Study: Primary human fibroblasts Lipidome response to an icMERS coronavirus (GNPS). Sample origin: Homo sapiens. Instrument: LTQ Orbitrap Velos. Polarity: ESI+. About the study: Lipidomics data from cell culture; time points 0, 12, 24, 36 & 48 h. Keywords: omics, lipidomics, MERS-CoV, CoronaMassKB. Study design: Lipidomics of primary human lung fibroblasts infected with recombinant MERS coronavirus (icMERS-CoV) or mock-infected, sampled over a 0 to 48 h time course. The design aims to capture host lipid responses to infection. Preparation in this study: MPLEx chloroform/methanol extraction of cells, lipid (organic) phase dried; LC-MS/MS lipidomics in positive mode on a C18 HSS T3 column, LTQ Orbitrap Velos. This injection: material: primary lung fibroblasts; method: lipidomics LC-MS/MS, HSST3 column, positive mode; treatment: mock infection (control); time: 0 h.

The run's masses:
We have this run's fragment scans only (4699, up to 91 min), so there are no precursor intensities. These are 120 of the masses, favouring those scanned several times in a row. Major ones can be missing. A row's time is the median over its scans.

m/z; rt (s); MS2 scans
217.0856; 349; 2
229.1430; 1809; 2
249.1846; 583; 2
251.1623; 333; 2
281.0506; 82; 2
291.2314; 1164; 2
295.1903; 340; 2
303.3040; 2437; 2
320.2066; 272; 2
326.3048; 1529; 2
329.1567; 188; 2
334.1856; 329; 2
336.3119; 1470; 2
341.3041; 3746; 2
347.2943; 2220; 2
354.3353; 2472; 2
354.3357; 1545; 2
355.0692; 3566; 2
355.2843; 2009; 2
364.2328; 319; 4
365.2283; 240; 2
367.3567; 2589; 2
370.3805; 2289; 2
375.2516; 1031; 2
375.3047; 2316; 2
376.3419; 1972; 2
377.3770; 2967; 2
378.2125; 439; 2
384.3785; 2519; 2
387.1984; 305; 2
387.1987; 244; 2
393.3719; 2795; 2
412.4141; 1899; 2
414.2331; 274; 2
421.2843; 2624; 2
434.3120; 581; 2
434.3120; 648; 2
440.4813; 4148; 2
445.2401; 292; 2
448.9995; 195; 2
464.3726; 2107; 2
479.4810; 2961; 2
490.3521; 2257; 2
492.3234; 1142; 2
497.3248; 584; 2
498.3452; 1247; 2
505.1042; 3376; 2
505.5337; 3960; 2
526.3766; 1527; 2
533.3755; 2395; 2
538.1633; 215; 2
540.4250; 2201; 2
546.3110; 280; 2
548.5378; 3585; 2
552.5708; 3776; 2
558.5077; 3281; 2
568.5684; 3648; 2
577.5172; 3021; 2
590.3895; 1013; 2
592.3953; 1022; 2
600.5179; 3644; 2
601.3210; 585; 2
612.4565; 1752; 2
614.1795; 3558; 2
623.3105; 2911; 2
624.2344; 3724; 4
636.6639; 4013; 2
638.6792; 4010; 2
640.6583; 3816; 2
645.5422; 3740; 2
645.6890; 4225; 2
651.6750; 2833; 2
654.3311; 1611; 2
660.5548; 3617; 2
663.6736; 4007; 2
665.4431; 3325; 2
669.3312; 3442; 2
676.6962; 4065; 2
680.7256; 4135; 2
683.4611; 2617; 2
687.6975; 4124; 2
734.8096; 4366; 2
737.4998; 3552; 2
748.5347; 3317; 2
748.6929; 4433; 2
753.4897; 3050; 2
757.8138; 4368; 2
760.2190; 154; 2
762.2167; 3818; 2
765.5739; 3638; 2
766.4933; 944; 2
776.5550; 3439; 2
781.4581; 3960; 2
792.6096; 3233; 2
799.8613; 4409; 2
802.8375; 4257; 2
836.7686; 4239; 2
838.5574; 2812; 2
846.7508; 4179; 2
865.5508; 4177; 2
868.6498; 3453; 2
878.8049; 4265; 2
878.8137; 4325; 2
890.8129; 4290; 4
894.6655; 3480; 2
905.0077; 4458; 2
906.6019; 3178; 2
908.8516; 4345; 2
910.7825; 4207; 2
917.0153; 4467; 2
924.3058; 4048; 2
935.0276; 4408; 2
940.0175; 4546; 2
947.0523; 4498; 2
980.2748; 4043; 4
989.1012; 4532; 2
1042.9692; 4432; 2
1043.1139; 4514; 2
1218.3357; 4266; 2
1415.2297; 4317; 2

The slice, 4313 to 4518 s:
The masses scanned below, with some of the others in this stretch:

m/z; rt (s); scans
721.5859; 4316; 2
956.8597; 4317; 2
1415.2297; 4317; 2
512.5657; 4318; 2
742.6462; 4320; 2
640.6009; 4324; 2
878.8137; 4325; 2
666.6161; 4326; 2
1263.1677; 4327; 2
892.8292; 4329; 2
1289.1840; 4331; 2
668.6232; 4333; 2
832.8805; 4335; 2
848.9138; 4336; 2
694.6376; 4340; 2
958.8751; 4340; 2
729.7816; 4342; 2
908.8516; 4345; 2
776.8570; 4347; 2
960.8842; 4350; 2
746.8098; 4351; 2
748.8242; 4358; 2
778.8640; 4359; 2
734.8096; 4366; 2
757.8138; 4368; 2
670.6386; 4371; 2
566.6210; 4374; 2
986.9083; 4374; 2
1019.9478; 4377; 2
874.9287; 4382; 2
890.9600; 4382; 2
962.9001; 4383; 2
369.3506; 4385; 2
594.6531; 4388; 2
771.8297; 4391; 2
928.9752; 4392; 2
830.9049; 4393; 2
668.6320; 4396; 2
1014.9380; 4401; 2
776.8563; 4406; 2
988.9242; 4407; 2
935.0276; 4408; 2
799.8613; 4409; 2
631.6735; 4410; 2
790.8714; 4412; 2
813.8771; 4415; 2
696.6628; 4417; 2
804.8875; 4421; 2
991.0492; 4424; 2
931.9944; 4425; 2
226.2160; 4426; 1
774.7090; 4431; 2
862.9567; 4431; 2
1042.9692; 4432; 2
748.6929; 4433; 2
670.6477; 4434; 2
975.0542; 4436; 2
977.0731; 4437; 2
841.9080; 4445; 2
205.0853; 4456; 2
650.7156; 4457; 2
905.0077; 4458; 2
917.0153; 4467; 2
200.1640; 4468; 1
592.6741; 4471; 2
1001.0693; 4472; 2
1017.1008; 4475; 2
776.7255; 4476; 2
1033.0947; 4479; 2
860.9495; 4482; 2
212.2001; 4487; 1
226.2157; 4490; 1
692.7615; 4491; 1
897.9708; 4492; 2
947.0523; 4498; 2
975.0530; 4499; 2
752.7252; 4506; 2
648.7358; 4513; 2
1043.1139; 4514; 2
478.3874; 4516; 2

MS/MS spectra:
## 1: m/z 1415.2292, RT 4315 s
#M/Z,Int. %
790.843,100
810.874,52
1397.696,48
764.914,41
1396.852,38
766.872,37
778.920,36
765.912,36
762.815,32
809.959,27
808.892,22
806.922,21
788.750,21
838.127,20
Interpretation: Ion formula probably C98H160NO4+. Another ion of the same compound would help confirm this. Some main peaks are unassigned, so the spectrum may be mixed.

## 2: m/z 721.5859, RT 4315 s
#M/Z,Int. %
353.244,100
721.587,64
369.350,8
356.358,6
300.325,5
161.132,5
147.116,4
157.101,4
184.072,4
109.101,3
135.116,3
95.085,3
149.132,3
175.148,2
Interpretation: A weak lead: CE 22:5, C49H78O2, [M+Na]+. (p = 0.65).
Peaks: 721.587: C49H78NaO2+ precursor; 353.244: C22H34NaO2+; 161.132: C12H17+; 157.101: C12H13+; 147.116: C11H15+

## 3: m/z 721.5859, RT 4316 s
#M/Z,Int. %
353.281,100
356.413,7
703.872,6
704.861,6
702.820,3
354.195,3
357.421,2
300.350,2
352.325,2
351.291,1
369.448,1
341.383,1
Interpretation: A weak lead: CE 22:5, C49H78O2, [M+Na]+. A better scan would help confirm this. (p = 0.62)

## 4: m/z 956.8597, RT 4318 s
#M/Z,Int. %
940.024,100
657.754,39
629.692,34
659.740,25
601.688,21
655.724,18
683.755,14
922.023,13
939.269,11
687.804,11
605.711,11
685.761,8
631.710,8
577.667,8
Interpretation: Ion formula probably C61H114NO6+.

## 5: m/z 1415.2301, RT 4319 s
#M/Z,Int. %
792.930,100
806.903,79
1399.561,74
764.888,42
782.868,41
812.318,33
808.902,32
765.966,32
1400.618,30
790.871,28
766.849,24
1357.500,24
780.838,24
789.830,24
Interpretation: Ion formula probably C98H160NO4+. Another ion of the same compound would help confirm this. Some main peaks are unassigned, so the spectrum may be mixed.

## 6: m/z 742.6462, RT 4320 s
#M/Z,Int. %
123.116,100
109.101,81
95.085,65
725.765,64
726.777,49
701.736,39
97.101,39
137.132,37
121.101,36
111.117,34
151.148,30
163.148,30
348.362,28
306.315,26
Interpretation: Ion formula probably C51H84NO2+. (p = 0.63).
Peaks: 348.362: C24H46N+; 306.315: C21H40N+; 163.148: C12H19+; 151.148: C11H19+; 137.132: C10H17+; 123.116: C9H15+; 121.101: C9H13+; 111.117: C8H15+; 109.101: C8H13+; 97.101: C7H13+; 95.085: C7H11+

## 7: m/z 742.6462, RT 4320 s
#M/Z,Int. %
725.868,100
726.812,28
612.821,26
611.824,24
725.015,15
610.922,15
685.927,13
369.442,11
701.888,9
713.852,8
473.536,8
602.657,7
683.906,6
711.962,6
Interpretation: Composition C51H84NO2+; not identified further. A better scan would help confirm this.

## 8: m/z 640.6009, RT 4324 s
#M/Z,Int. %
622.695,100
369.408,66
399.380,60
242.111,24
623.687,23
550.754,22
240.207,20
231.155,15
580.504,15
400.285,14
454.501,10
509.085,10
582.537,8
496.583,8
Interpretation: Ion formula probably C43H78NO2+. A better scan would help confirm this.

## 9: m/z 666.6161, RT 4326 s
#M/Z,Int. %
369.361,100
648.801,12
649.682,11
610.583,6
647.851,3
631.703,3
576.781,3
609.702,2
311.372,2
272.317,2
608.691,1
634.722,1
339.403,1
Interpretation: Ion formula probably C45H80NO2+. A better scan would help confirm this. (p = 0.75)

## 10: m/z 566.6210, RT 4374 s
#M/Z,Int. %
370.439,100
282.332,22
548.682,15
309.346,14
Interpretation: Composition C38H80NO+; not identified further. A better scan would help confirm this.

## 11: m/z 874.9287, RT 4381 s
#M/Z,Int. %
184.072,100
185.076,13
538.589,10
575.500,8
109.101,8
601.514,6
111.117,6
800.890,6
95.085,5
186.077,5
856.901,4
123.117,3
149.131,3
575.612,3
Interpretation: Small ions: 111.117 C8H15+, 109.101 C8H13+.

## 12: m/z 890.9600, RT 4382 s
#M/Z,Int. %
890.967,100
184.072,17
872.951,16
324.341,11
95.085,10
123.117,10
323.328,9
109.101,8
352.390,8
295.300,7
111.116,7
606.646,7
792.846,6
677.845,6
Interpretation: Mass differences fit H2O to 872.951. Small ions: 123.117 C9H15+, 111.116 C8H15+, 109.101 C8H13+, 95.085 C7H11+.

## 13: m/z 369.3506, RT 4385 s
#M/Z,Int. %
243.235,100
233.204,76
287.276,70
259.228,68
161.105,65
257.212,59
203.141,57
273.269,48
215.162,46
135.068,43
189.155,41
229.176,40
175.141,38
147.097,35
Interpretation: Composition C27H45+; not identified further. A better scan would help confirm this. Some main peaks are unassigned, so the spectrum may be mixed.

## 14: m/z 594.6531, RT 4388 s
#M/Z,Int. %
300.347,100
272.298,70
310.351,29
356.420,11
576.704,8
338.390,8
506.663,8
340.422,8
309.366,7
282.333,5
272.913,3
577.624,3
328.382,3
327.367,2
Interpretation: Ion formula probably C40H84NO+. A better scan would help confirm this. Some main peaks are unassigned, so the spectrum may be mixed.

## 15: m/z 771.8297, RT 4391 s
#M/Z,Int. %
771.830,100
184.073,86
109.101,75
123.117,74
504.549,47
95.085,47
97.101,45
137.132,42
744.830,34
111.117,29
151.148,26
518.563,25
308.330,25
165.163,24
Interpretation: Small ions: 165.163 C12H21+, 151.148 C11H19+, 137.132 C10H17+, 123.117 C9H15+, 111.117 C8H15+, 109.101 C8H13+, 97.101 C7H13+, 95.085 C7H11+.

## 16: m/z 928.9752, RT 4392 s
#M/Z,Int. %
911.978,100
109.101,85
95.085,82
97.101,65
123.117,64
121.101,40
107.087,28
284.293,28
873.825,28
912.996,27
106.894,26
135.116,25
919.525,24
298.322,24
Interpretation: Small ions: 135.116 C10H15+, 123.117 C9H15+, 121.101 C9H13+, 109.101 C8H13+, 97.101 C7H13+, 95.085 C7H11+.

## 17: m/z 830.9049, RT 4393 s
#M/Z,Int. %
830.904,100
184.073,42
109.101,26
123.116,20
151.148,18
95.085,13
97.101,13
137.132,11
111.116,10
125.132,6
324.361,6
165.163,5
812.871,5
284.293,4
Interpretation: Small ions: 165.163 C12H21+, 151.148 C11H19+, 137.132 C10H17+, 125.132 C9H17+, 123.116 C9H15+, 111.116 C8H15+, 109.101 C8H13+, 97.101 C7H13+, 95.085 C7H11+.

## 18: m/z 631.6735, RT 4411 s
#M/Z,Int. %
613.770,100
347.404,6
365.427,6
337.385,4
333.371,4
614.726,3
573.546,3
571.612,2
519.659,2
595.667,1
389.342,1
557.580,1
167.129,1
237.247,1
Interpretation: Composition C44H87O+; not identified further. A better scan would help confirm this.

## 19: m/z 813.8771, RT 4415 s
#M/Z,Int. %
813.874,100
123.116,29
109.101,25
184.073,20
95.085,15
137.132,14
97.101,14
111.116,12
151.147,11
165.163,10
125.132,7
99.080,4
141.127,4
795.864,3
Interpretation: Mass differences fit H2O to 795.864. Small ions: 165.163 C12H21+, 151.147 C11H19+, 137.132 C10H17+, 125.132 C9H17+, 123.116 C9H15+, 111.116 C8H15+, 109.101 C8H13+, 97.101 C7H13+, 95.085 C7H11+.

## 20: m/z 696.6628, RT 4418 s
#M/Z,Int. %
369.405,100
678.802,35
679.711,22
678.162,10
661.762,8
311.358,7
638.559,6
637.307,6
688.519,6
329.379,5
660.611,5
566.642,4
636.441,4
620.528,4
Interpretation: Ion formula probably C47H86NO2+. A better scan would help confirm this.

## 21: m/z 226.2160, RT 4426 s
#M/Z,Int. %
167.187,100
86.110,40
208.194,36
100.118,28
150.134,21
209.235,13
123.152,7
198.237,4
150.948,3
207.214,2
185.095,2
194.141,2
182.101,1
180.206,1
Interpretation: Ion formula probably C14H28NO+. A better scan would help confirm this. Some main peaks are unassigned, so the spectrum may be mixed.

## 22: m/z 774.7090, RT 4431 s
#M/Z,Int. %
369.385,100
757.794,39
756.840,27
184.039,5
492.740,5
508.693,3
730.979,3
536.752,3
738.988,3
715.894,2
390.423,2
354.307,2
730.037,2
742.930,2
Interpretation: Ion formula probably C53H92NO2+. A better scan would help confirm this.

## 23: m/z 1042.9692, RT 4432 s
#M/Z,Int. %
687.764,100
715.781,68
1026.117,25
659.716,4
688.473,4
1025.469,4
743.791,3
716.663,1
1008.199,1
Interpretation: Ion formula probably C67H128NO6+. A better scan would help confirm this. (p = 0.77)

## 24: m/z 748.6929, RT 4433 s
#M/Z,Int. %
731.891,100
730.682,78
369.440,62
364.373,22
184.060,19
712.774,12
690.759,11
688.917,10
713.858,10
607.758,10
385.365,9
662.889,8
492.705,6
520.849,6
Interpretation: Ion formula probably C51H90NO2+. A better scan would help confirm this.

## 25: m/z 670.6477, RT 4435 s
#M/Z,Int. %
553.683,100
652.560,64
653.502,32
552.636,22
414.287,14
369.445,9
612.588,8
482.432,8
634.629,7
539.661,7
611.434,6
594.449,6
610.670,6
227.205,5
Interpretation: Ion formula probably C45H84NO2+. A better scan would help confirm this.

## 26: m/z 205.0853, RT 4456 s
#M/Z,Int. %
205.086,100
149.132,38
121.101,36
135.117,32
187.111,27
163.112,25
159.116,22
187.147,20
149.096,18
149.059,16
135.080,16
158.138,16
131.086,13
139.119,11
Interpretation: Composition C12H13O3+; not identified further. A better scan would help confirm this.

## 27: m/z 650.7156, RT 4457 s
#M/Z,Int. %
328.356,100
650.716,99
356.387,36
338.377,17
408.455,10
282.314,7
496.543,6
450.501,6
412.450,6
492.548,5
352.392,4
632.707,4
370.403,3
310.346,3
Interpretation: Ion formula probably C44H92NO+. (p = 0.68).
Peaks: 650.716: C44H92NO+ precursor; 496.543: C33H70NO+; 492.548: C34H70N+; 450.501: C31H64N+; 412.450: C27H58NO+; 408.455: C28H58N+; 356.387: C23H50NO+; 338.377: C23H48N+; 328.356: C21H46NO+; 282.314: C19H40N+

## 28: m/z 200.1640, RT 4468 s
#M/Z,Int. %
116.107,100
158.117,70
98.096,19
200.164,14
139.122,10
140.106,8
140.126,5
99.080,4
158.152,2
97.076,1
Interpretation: Likely formula C11H21NO2 ([M+H]+, ion C11H22NO2+). (p = 0.74).
Peaks: 200.164: C11H22NO2+ precursor; 158.117: C8H16NO2+ (loss of C3H6); 140.106: C8H14NO+ (loss of C3H8O); 116.107: C6H14NO+ (loss of C5H8O); 98.096: C6H12N+

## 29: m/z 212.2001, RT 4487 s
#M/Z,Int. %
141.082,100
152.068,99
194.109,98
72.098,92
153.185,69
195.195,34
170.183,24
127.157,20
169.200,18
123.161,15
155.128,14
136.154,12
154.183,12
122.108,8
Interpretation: Ion formula probably C13H26NO+. Some main peaks are unassigned, so the spectrum may be mixed.

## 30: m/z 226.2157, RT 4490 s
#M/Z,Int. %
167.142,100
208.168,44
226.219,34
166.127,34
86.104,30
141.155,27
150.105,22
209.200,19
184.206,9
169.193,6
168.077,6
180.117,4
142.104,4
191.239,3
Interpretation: Ion formula probably C14H28NO+. Some main peaks are unassigned, so the spectrum may be mixed.

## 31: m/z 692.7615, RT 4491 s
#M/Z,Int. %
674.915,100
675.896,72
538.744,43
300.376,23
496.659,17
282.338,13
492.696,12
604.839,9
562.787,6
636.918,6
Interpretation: Reads as inorganic or metal-containing ion. A better scan would help confirm this. (p = 0.78)

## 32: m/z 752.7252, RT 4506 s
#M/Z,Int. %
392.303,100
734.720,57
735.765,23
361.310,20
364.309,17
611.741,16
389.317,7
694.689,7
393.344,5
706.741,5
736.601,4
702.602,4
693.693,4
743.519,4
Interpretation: Ion formula probably C51H94NO2+.

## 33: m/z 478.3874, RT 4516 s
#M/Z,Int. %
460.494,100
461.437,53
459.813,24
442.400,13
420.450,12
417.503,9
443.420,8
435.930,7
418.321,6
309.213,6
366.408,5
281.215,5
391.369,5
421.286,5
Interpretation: Ion formula probably C29H52NO4+. A better scan would help confirm this. Some main peaks are unassigned, so the spectrum may be mixed.

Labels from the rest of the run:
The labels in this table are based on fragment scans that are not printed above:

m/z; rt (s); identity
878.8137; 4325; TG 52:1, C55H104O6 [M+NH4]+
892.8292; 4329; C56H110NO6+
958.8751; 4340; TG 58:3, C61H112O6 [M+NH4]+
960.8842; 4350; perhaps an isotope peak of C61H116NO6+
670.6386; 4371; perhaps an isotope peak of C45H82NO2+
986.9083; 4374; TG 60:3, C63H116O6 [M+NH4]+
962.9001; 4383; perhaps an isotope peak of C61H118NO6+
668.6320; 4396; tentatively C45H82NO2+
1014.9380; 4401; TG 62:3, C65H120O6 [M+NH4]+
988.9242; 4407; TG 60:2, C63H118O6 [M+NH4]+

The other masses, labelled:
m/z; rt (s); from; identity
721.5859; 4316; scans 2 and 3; tentatively CE 22:5, C49H78O2 [M+Na]+
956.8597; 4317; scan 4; tentatively C61H114NO6+
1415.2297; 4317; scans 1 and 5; tentatively C98H160NO4+ (the spectrum may be mixed)
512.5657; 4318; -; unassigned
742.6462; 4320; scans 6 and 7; tentatively C51H84NO2+
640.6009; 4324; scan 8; tentatively C43H78NO2+
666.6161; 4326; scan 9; tentatively C45H80NO2+
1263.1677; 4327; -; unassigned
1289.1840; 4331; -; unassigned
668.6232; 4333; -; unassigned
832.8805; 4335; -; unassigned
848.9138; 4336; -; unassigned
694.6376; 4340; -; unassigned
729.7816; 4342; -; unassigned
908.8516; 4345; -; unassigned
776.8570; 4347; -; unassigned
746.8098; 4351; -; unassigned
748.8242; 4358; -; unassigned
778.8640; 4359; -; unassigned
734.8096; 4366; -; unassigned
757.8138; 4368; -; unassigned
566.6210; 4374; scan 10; probably C38H80NO+
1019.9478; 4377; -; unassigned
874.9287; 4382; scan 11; unassigned
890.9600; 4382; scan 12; unassigned
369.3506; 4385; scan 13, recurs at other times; probably C27H45+ (the spectrum may be mixed) (perhaps background, or a peak's tail)
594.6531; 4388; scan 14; tentatively C40H84NO+ (the spectrum may be mixed)
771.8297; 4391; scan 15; unassigned
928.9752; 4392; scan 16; unassigned
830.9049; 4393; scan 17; unassigned
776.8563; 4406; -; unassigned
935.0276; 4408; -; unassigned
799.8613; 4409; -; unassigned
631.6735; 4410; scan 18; probably C44H87O+
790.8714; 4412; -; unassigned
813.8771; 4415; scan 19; unassigned
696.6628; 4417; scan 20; tentatively C47H86NO2+
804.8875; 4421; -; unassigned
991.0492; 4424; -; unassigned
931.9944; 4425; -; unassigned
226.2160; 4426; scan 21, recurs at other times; tentatively C14H28NO+ (the spectrum may be mixed) (perhaps background, or a peak's tail)
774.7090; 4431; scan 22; tentatively C53H92NO2+
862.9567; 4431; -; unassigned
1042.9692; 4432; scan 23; tentatively C67H128NO6+
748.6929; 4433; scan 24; tentatively C51H90NO2+
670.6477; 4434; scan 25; tentatively C45H84NO2+
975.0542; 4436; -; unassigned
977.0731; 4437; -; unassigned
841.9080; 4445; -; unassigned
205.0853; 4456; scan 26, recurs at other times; probably C12H13O3+ (perhaps background, or a peak's tail)
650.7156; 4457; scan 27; tentatively C44H92NO+
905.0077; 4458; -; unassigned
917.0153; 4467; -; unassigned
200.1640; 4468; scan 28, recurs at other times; probably C11H21NO2 [M+H]+ (perhaps background, or a peak's tail)
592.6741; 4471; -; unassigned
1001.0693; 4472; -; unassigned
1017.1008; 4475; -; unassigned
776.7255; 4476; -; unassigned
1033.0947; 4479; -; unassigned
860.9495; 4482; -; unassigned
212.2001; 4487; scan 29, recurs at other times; tentatively C13H26NO+ (the spectrum may be mixed) (perhaps background, or a peak's tail)
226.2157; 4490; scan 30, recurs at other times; tentatively C14H28NO+ (the spectrum may be mixed) (perhaps background, or a peak's tail)
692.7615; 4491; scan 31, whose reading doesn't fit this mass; unassigned
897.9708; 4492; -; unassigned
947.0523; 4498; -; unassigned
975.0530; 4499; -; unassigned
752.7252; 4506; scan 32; tentatively C51H94NO2+
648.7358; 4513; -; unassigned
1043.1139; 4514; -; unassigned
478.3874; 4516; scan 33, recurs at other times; tentatively C29H52NO4+ (the spectrum may be mixed) (perhaps background, or a peak's tail)